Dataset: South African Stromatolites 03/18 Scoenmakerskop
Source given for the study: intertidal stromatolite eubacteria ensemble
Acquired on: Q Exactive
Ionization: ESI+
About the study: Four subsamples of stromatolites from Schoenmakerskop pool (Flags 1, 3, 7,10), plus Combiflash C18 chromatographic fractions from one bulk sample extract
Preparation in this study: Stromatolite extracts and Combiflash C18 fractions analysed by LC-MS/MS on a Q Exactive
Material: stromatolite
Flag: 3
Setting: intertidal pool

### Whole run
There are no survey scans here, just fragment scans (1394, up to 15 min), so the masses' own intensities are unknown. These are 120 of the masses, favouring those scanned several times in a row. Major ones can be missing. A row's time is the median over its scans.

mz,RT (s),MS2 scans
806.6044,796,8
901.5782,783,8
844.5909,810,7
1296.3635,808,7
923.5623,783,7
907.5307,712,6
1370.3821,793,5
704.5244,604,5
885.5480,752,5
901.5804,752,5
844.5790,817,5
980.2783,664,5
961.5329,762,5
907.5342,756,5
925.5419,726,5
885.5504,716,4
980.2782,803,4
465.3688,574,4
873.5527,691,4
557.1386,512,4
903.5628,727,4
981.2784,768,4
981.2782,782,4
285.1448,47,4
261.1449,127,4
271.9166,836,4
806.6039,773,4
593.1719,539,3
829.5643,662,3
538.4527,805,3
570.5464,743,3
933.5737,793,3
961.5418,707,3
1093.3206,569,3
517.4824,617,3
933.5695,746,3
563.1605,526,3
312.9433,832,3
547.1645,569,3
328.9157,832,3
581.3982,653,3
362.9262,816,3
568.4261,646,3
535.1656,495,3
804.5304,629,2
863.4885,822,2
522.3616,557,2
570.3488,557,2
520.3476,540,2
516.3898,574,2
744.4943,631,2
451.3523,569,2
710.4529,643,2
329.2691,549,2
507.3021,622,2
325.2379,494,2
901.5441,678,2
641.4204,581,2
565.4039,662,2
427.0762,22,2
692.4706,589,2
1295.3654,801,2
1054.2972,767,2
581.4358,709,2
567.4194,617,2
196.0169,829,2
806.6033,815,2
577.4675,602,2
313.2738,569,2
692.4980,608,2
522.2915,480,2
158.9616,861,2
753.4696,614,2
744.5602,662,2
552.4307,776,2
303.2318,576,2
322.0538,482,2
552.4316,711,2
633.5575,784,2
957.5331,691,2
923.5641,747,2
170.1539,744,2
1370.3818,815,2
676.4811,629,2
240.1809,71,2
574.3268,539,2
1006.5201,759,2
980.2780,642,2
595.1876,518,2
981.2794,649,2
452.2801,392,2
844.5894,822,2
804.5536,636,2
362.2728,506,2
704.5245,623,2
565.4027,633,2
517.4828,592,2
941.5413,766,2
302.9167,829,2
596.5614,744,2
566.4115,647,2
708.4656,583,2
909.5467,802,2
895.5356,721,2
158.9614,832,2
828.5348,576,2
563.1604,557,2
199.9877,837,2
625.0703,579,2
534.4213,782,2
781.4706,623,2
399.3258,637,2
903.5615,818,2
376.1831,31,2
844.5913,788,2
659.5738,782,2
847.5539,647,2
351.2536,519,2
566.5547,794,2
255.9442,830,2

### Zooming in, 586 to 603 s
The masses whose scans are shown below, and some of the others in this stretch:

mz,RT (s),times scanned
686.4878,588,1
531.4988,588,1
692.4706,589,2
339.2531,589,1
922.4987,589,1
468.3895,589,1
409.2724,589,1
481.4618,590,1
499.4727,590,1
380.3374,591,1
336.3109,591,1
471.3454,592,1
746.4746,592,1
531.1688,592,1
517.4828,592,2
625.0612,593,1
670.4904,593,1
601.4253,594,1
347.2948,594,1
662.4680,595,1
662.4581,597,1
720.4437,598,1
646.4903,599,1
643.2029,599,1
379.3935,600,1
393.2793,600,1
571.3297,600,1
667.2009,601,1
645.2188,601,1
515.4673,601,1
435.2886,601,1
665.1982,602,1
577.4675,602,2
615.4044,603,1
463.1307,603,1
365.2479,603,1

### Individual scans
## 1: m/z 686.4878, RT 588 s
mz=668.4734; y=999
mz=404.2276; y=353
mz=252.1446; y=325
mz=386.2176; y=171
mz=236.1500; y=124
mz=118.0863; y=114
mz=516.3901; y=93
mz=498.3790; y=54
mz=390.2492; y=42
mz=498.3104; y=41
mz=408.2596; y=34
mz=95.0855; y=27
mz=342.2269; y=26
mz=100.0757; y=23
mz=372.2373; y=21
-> Ion formula probably C37H68NO10+. (p = 0.66).
Annotated peaks:
668.4734 C37H66NO9+ loss of H2O
516.3901 C28H54NO7+
498.3790 C28H52NO6+
404.2276 C19H34NO8+
390.2492 C19H36NO7+
386.2176 C19H32NO7+
252.1446 C10H22NO6+
236.1500 C10H22NO5+
118.0863 C5H12NO2+

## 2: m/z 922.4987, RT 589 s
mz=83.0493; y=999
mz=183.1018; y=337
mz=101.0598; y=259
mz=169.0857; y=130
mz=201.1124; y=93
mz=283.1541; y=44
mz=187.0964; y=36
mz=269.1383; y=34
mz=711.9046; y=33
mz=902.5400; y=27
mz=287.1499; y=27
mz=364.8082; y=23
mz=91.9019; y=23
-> Fragments with one fitting formula: 101.0598 C5H9O2+, 83.0493 C5H7O+. No confident formula. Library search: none.

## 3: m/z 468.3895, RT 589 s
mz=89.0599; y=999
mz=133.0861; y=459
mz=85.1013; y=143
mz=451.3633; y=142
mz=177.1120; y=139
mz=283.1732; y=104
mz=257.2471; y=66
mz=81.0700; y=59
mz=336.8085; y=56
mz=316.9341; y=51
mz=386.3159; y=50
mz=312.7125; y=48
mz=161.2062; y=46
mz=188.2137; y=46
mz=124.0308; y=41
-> C24H54NO7+; most likely C24H50O7 as [M+NH4]+. No structure assigned. (p = 0.81). Class: Organooxygen compounds.
Annotated peaks:
451.3633 C24H51O7+ loss of NH3
257.2471 C16H33O2+
85.1013 C6H13+
81.0700 C6H9+
Possible structures for C24H50O7 [M+NH4]+ (probability):
Hexaethylene glycol monododecyl ether, CCCCCCCCCCCCOCCOCCOCCOCCOCCOCCO 0.38
CCCCCCCCCCC(C)OCCOCCOCCOCCOCCOCCO (in silico) 0.05
other 0.57

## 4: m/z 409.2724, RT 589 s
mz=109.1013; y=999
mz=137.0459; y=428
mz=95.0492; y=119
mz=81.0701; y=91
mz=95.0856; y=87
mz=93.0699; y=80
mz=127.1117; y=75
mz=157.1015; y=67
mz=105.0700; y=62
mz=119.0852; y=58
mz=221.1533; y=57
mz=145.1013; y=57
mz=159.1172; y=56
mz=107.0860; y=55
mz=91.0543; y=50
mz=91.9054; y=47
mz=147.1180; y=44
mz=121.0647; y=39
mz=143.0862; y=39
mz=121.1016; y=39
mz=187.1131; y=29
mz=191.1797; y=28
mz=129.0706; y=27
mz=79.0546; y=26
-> Fragments with one fitting formula: 159.1172 C12H15+, 157.1015 C12H13+, 145.1013 C11H13+, 137.0459 C5H5N4O+, 127.1117 C8H15O+, 119.0852 C9H11+, 109.1013 C8H13+, 107.0860 C8H11+, 105.0700 C8H9+, 95.0856 C7H11+, 95.0492 C6H7O+, 93.0699 C7H9+, 91.0543 C7H7+, 81.0701 C6H9+. No confident formula. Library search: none.

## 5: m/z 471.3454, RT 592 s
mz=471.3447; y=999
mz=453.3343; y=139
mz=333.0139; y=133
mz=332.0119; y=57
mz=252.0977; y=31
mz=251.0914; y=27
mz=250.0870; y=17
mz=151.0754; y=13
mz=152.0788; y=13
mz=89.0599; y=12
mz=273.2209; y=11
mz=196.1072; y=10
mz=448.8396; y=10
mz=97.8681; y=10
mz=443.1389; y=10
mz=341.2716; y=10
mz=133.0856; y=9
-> Mass differences fit H2O to 453.3343. Fragments with one fitting formula: 89.0599 C4H9O2+. No confident formula. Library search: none.

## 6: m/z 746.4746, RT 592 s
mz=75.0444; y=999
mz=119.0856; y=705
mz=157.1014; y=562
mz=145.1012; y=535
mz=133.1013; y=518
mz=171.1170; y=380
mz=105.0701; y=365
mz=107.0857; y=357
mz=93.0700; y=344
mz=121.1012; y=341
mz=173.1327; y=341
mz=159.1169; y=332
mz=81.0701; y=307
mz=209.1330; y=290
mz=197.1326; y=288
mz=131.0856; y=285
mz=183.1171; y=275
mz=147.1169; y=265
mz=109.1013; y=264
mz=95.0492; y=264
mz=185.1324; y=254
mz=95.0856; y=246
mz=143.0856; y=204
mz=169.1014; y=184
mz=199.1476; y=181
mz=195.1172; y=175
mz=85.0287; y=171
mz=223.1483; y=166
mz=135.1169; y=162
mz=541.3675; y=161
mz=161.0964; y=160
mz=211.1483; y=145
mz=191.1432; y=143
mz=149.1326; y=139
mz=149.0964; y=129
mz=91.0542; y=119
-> Fragments with one fitting formula: 173.1327 C13H17+, 171.1170 C13H15+, 169.1014 C13H13+, 159.1169 C12H15+, 157.1014 C12H13+, 149.1326 C11H17+, 149.0964 C10H13O+, 147.1169 C11H15+, 145.1012 C11H13+, 143.0856 C11H11+, 135.1169 C10H15+, 133.1013 C10H13+, 131.0856 C10H11+, 121.1012 C9H13+, 119.0856 C9H11+, 109.1013 C8H13+, 107.0857 C8H11+, 105.0701 C8H9+, 95.0856 C7H11+, 95.0492 C6H7O+, 93.0700 C7H9+, 91.0542 C7H7+, 85.0287 C4H5O2+, 81.0701 C6H9+, 75.0444 C3H7O2+. Ranked ion formulas (unconfirmed): C42H69NO8P+, score 0.15. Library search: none.

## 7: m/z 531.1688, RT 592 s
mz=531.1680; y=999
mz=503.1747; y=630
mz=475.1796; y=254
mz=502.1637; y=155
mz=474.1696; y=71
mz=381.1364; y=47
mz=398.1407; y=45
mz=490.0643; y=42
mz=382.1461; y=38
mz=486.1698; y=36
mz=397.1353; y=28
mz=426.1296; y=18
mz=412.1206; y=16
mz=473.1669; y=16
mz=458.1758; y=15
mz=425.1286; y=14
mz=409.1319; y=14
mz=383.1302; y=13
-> Mass differences fit CO to 503.1747. Ranked ion formulas (unconfirmed): C21H32NaO14+, score 0.45. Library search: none.

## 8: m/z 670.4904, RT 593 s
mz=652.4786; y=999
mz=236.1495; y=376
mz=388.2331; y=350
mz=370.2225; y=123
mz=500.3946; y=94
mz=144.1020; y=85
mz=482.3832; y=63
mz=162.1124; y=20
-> Ion formula probably C37H68NO9+. (p = 0.66).
Annotated peaks:
652.4786 C37H66NO8+ loss of H2O
500.3946 C28H54NO6+
482.3832 C28H52NO5+
388.2331 C19H34NO7+
370.2225 C19H32NO6+
236.1495 C10H22NO5+
144.1020 C7H14NO2+

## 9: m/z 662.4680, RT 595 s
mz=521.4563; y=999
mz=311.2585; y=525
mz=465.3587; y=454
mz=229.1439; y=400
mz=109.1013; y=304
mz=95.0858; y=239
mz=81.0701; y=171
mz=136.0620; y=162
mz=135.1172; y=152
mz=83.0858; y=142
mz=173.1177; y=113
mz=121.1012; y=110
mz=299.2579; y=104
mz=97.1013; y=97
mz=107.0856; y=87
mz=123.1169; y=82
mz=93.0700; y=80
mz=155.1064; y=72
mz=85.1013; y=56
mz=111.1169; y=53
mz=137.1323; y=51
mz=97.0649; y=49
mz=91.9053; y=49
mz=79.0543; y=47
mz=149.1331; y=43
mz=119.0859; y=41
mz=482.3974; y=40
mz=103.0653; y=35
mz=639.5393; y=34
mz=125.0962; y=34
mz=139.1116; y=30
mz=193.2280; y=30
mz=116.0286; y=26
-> Fragments with one fitting formula: 173.1177 C9H17O3+, 137.1323 C10H17+, 135.1172 C10H15+, 123.1169 C9H15+, 121.1012 C9H13+, 111.1169 C8H15+, 109.1013 C8H13+, 107.0856 C8H11+, 97.1013 C7H13+, 95.0858 C7H11+, 93.0700 C7H9+, 85.1013 C6H13+, 83.0858 C6H11+, 81.0701 C6H9+. Ranked ion formulas (unconfirmed): C35H68NO8S+, score 0.08. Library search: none.

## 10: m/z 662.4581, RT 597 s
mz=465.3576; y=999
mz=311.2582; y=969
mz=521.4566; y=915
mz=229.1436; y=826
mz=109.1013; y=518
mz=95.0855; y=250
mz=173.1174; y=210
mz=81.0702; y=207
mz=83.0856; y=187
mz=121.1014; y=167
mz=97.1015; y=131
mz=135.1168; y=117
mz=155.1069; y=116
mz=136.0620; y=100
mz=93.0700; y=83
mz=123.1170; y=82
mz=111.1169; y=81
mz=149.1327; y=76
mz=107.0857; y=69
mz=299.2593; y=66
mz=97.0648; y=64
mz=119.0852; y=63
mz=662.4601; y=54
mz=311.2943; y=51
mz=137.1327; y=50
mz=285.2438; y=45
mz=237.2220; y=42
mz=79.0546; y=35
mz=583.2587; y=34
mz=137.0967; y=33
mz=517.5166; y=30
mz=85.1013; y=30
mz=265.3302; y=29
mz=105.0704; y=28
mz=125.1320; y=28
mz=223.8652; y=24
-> Fragments with one fitting formula: 173.1174 C9H17O3+, 155.1069 C9H15O2+, 149.1327 C11H17+, 137.1327 C10H17+, 135.1168 C10H15+, 123.1170 C9H15+, 121.1014 C9H13+, 119.0852 C9H11+, 111.1169 C8H15+, 109.1013 C8H13+, 107.0857 C8H11+, 97.1015 C7H13+, 97.0648 C6H9O+, 95.0855 C7H11+, 93.0700 C7H9+, 83.0856 C6H11+, 81.0702 C6H9+. No confident formula. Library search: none.

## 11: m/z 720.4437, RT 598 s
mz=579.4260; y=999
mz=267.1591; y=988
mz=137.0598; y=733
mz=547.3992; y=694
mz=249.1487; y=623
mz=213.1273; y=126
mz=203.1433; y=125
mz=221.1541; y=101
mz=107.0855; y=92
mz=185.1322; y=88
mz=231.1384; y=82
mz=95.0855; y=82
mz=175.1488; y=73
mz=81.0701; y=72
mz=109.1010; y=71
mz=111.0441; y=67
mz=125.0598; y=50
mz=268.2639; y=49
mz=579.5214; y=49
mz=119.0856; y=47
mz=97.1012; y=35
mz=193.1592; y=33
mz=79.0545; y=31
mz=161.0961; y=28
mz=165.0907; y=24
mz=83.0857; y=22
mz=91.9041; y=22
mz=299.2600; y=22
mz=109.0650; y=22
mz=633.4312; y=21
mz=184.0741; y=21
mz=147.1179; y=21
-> Mass differences fit C2H8NO4P to 579.4260. Fragments with one fitting formula: 111.0441 C6H7O2+, 109.1010 C8H13+, 107.0855 C8H11+, 95.0855 C7H11+, 81.0701 C6H9+. Ranked ion formulas (unconfirmed): C36H67NO11P+, score 0.30. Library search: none.

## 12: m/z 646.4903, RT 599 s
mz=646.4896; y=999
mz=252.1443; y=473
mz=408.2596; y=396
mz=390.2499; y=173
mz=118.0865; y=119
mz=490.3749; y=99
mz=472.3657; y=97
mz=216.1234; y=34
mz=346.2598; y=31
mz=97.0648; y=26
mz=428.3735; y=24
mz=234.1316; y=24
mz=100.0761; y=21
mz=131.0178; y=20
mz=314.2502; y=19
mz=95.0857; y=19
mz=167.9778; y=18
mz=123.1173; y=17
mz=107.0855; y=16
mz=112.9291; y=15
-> Ion formula probably C35H68NO9+. (p = 0.65).
Annotated peaks:
646.4896 precursor
490.3749 C26H52NO7+
472.3657 C26H50NO6+
428.3735 C25H50NO4+
408.2596 C19H38NO8+
390.2499 C19H36NO7+
346.2598 C18H36NO5+
252.1443 C10H22NO6+
216.1234 C10H18NO4+
97.0648 C6H9O+
95.0857 C7H11+

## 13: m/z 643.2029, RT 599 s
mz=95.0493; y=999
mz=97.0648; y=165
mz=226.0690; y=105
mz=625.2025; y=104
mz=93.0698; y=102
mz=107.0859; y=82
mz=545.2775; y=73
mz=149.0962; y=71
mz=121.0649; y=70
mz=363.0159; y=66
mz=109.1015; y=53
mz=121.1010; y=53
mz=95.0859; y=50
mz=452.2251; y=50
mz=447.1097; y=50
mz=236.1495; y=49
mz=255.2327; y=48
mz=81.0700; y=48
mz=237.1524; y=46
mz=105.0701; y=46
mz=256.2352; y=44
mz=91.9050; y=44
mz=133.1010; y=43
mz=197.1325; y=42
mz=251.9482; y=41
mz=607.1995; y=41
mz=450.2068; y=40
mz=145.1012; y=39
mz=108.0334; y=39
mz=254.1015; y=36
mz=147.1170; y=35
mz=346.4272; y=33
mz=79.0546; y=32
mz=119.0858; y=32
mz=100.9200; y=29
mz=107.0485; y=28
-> Fragments with one fitting formula: 149.0962 C10H13O+, 121.1010 C9H13+, 121.0649 C8H9O+, 109.1015 C8H13+, 107.0859 C8H11+, 97.0648 C6H9O+, 95.0859 C7H11+, 95.0493 C6H7O+, 93.0698 C7H9+. No confident formula. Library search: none.

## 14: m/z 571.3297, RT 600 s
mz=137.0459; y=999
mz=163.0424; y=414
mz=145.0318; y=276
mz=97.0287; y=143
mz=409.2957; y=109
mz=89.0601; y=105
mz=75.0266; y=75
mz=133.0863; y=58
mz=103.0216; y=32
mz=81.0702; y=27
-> Fragments with one fitting formula: 137.0459 C5H5N4O+, 133.0863 C6H13O3+, 97.0287 C5H5O2+, 89.0601 C4H9O2+. No confident formula. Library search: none.

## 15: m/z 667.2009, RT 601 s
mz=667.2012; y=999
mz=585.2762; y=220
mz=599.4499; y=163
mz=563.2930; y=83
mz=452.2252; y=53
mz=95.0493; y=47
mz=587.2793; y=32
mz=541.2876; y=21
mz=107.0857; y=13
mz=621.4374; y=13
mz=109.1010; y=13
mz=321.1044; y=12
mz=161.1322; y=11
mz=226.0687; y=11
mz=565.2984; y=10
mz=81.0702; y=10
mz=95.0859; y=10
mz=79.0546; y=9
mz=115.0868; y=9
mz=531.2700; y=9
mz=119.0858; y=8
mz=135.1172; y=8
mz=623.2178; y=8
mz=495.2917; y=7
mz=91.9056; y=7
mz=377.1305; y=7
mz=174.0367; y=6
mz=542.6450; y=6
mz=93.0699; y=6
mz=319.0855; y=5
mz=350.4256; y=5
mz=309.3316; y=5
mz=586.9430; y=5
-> Ion formula probably C32H36NaO14+.

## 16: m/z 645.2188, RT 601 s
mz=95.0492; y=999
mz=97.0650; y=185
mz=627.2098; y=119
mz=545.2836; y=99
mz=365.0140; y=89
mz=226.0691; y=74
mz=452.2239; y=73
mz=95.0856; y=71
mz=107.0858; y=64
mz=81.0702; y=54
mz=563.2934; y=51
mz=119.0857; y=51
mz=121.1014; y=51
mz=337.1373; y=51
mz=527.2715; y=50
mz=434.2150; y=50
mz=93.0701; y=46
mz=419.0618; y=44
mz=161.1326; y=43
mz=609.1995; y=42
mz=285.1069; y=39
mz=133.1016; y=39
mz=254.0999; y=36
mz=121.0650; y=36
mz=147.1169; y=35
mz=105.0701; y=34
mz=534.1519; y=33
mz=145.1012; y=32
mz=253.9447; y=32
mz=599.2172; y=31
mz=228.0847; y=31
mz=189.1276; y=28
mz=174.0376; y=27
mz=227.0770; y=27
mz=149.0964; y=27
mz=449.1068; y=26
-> Mass differences fit H2O to 627.2098. Fragments with one fitting formula: 121.1014 C9H13+, 119.0857 C9H11+, 107.0858 C8H11+, 97.0650 C6H9O+, 95.0856 C7H11+, 95.0492 C6H7O+, 81.0702 C6H9+. Ranked ion formulas (unconfirmed): C33H33N4O10+, score 0.31. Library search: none.

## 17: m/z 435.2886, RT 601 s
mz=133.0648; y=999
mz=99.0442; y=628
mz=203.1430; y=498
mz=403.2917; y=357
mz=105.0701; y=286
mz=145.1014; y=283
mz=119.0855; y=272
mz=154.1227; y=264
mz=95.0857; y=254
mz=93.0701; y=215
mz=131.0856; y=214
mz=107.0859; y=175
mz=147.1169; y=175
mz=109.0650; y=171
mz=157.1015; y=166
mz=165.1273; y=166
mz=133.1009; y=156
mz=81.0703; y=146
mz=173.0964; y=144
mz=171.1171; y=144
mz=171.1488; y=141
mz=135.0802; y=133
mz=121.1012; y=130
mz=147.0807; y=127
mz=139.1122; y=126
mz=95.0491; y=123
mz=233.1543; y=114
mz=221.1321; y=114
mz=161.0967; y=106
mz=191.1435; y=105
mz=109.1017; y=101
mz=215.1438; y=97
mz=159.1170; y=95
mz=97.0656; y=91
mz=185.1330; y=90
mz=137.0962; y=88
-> Ion formula probably C29H39O3+. (p = 0.53).
Annotated peaks:
233.1543 C15H21O2+
221.1321 C17H17+
215.1438 C15H19O+
203.1430 C14H19O+
191.1435 C13H19O+
185.1330 C14H17+
173.0964 C12H13O+
171.1171 C13H15+
165.1273 C11H17O+
161.0967 C11H13O+
159.1170 C12H15+
157.1015 C12H13+
147.1169 C11H15+
147.0807 C10H11O+
145.1014 C11H13+
139.1122 C9H15O+
137.0962 C9H13O+
135.0802 C9H11O+
133.1009 C10H13+
133.0648 C9H9O+
131.0856 C10H11+
121.1012 C9H13+
119.0855 C9H11+
109.1017 C8H13+
109.0650 C7H9O+
107.0859 C8H11+
105.0701 C8H9+
99.0442 C5H7O2+
97.0656 C6H9O+
95.0857 C7H11+
95.0491 C6H7O+
93.0701 C7H9+
81.0703 C6H9+

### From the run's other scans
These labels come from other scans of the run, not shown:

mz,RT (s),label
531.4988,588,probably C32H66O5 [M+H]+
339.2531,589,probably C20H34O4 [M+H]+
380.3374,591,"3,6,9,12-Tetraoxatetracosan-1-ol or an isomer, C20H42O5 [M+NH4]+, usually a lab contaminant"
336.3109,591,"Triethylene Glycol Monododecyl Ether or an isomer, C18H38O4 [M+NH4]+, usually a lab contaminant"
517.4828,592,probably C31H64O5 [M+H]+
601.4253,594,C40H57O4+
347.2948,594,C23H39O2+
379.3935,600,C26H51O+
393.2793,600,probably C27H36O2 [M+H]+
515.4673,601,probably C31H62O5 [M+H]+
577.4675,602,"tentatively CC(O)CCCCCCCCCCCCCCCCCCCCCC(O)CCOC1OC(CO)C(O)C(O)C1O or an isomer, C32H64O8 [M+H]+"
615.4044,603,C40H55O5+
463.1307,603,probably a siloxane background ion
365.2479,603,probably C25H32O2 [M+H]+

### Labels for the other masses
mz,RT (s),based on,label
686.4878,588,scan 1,tentatively C37H68NO10+
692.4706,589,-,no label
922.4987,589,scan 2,no label
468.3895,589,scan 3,probably C24H50O7 [M+NH4]+
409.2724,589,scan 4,no label
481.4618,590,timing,probably [M+H-2H2O]+ of the molecule that gives 517.4828 (C31H64O5)
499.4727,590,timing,probably [M+H-H2O]+ of the molecule that gives 517.4828 (C31H64O5)
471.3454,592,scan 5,no label
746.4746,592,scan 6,no label
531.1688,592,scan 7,no label
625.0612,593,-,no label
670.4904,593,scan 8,tentatively C37H68NO9+
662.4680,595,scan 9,no label
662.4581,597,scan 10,no label
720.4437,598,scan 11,no label
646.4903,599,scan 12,tentatively C35H68NO9+
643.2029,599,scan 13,no label
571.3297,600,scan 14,no label
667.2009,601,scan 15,tentatively C32H36NaO14+
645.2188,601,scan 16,no label
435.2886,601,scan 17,tentatively C29H39O3+
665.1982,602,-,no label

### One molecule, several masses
- At 592 s, 3 masses probably come from one molecule, C31H64O5: 517.4828 [M+H]+, 499.4727 [M+H-H2O]+ and 481.4618 [M+H-2H2O]+.